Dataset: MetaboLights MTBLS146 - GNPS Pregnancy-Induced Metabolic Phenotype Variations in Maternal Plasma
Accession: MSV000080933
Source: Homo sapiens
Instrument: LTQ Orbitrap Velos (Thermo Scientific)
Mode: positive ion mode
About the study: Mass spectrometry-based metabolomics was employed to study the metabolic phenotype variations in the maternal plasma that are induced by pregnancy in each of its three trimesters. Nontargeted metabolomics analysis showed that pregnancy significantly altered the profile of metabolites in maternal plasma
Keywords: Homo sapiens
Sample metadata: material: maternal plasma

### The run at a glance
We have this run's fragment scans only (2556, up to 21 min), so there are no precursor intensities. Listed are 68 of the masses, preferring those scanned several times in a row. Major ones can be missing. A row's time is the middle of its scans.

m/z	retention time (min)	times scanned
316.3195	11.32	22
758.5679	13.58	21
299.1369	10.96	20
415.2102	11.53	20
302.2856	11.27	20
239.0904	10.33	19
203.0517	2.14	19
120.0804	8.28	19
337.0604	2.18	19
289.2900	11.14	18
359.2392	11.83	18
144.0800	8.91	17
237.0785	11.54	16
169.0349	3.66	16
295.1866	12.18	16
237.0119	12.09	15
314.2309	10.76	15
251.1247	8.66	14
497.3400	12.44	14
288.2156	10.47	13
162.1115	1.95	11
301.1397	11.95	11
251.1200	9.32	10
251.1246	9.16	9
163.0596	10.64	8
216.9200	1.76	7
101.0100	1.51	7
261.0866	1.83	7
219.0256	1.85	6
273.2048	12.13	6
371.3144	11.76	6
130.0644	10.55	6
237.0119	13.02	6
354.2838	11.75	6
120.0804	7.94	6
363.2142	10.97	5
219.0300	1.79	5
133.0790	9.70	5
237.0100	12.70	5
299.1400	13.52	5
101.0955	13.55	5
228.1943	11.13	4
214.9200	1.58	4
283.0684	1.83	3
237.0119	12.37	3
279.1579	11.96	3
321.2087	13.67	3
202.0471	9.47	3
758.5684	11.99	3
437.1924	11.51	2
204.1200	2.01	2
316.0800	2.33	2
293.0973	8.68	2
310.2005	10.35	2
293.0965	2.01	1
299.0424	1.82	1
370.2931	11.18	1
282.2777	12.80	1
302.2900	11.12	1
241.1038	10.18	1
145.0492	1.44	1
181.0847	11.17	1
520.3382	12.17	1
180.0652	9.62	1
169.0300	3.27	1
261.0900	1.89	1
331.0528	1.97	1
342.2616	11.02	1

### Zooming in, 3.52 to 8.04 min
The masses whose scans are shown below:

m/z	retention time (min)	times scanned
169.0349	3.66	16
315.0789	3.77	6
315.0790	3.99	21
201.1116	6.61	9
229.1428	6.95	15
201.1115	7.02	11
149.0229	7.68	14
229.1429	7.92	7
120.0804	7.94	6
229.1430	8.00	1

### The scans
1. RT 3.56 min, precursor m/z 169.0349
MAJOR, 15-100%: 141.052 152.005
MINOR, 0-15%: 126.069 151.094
Tentative composition C5H5N4O3+. A better scan would help confirm this. Much of the strong signal is not assigned to this ion.

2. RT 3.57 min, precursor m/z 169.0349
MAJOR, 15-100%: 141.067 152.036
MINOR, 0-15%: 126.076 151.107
The ion is C5H5N4O3+. A better scan would help confirm this. Much of the strong signal is not assigned to this ion.

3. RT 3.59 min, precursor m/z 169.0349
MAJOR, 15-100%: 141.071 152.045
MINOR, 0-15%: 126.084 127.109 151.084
Tentative composition C5H5N4O3+. A better scan would help confirm this. Much of the strong signal is not assigned to this ion.

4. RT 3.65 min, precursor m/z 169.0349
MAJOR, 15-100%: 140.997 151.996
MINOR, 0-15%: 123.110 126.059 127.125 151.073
Tentative composition C5H5N4O3+. A better scan would help confirm this. Much of the strong signal is not assigned to this ion.

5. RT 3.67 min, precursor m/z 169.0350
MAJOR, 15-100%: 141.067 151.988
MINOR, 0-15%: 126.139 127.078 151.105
Tentative composition C5H5N4O3+. A better scan would help confirm this. Much of the strong signal is not assigned to this ion.

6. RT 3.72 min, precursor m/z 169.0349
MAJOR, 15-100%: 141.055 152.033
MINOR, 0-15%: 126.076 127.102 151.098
The ion is C5H5N4O3+. A better scan would help confirm this. Much of the strong signal is not assigned to this ion.

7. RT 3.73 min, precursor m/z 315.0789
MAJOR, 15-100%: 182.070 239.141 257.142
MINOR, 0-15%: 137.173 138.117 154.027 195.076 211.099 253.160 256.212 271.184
Tentative composition C10H16N2NaO8+. A better scan would help confirm this. Much of the strong signal is not assigned to this ion.

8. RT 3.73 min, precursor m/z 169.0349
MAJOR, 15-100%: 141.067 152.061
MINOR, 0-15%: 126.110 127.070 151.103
The ion is C5H5N4O3+. A better scan would help confirm this. Much of the strong signal is not assigned to this ion.

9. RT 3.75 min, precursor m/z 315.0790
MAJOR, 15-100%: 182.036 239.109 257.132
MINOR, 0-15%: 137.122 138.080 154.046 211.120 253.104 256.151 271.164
The ion is C10H16N2NaO8+. A better scan would help confirm this. Much of the strong signal is not assigned to this ion.

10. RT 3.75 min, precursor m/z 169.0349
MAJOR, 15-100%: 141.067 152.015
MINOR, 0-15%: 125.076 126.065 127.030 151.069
Tentative composition C5H5N4O3+. A better scan would help confirm this. Much of the strong signal is not assigned to this ion.

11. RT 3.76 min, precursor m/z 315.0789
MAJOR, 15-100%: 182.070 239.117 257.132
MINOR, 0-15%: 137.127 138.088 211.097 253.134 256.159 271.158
The ion is C10H16N2NaO8+. A better scan would help confirm this. Much of the strong signal is not assigned to this ion.

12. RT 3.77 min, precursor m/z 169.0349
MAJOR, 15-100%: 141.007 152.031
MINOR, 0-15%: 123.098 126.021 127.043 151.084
Tentative composition C5H5N4O3+. A better scan would help confirm this. Much of the strong signal is not assigned to this ion.

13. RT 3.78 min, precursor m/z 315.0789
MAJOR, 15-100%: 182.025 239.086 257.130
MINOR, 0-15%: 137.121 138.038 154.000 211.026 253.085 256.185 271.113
The ion is C10H16N2NaO8+. A better scan would help confirm this. Much of the strong signal is not assigned to this ion.

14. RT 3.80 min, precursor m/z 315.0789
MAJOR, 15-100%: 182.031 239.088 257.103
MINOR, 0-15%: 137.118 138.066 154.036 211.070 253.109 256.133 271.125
Tentative composition C10H16N2NaO8+. A better scan would help confirm this. Much of the strong signal is not assigned to this ion.

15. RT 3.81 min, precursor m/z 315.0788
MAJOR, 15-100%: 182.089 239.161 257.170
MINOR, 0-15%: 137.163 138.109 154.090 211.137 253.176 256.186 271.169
Tentative composition C10H16N2NaO8+. A better scan would help confirm this. Much of the strong signal is not assigned to this ion.

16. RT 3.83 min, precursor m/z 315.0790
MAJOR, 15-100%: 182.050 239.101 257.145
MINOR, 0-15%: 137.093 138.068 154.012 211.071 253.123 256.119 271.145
The ion is C10H16N2NaO8+. A better scan would help confirm this. Much of the strong signal is not assigned to this ion.

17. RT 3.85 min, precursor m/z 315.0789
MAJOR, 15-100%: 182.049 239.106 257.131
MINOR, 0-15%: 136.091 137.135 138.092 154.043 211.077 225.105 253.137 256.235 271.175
The ion is C10H16N2NaO8+. A better scan would help confirm this. Much of the strong signal is not assigned to this ion.

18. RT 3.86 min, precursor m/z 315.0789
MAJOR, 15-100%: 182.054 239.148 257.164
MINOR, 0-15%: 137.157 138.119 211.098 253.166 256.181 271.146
The ion is C10H16N2NaO8+. A better scan would help confirm this. Much of the strong signal is not assigned to this ion.

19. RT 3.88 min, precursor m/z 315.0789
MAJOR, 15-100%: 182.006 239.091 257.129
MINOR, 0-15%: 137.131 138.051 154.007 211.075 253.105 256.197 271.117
Tentative composition C10H16N2NaO8+. A better scan would help confirm this. Much of the strong signal is not assigned to this ion.

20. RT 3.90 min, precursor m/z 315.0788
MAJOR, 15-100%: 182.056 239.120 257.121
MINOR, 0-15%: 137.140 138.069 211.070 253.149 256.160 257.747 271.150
The ion is C10H16N2NaO8+. A better scan would help confirm this. Much of the strong signal is not assigned to this ion.

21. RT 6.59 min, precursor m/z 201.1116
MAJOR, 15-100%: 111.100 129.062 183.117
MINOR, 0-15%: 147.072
Tentative composition C10H17O4+. A better scan would help confirm this. Much of the strong signal is not assigned to this ion.

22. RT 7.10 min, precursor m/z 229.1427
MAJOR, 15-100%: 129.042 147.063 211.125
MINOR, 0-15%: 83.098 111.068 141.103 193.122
Tentative composition C12H21O4+. A better scan would help confirm this. Much of the strong signal is not assigned to this ion.

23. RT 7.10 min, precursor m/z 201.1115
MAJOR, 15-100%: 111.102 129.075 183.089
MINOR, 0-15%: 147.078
Tentative composition C10H17O4+. A better scan would help confirm this. Much of the strong signal is not assigned to this ion.

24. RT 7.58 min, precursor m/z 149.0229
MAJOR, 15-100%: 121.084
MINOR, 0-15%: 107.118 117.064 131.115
Tentative composition C8H5O3+. A better scan would help confirm this. Much of the strong signal is not assigned to this ion.

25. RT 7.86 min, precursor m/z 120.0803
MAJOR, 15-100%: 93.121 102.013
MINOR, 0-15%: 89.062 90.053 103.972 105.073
Tentative composition C8H10N+. A better scan would help confirm this. Much of the strong signal is not assigned to this ion.

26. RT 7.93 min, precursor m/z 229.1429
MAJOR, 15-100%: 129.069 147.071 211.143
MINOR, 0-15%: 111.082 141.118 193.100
Tentative composition C12H21O4+. A better scan would help confirm this. Much of the strong signal is not assigned to this ion.

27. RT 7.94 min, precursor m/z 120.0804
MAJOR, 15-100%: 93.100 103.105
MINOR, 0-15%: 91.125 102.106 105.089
Tentative composition C8H10N+. A better scan would help confirm this. Much of the strong signal is not assigned to this ion.

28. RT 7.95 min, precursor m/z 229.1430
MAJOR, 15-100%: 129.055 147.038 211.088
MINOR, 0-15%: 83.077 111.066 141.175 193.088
Tentative composition C12H21O4+. A better scan would help confirm this. Much of the strong signal is not assigned to this ion.

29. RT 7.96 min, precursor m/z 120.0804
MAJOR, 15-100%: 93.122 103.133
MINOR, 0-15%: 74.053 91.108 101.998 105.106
Tentative composition C8H10N+. A better scan would help confirm this. Much of the strong signal is not assigned to this ion.

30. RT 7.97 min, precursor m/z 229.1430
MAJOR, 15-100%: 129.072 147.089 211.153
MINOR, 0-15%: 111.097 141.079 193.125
Tentative composition C12H21O4+. A better scan would help confirm this. Much of the strong signal is not assigned to this ion.

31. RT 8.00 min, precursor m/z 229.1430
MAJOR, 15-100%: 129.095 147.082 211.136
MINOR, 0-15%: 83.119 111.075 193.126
Likely formula C12H20O4 ([M+H]+, ion C12H21O4+).

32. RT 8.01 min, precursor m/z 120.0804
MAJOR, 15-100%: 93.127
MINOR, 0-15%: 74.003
Tentative composition C8H10N+. Much of the strong signal is not assigned to this ion.

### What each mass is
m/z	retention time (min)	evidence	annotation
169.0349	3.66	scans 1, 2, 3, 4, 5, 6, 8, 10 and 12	tentatively C5H5N4O3+ (the spectrum may be mixed)
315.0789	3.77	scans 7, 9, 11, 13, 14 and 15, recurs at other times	tentatively C10H16N2NaO8+ (the spectrum may be mixed) (perhaps background, or a peak's tail)
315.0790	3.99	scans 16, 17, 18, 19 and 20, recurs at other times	probably C10H16N2NaO8+ (the spectrum may be mixed) (perhaps background, or a peak's tail)
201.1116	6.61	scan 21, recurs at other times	tentatively C10H17O4+ (the spectrum may be mixed) (perhaps background, or a peak's tail)
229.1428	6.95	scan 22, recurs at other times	tentatively C12H21O4+ (the spectrum may be mixed) (perhaps background, or a peak's tail)
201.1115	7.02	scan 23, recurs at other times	tentatively C10H17O4+ (the spectrum may be mixed) (perhaps background, or a peak's tail)
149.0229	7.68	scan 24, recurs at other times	tentatively C8H5O3+ (the spectrum may be mixed) (perhaps background, or a peak's tail)
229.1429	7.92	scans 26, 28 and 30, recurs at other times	tentatively C12H21O4+ (the spectrum may be mixed) (perhaps background, or a peak's tail)
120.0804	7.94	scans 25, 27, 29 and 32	tentatively C8H10N+ (the spectrum may be mixed)
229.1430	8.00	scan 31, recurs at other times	probably C12H20O4 [M+H]+ (perhaps background, or a peak's tail)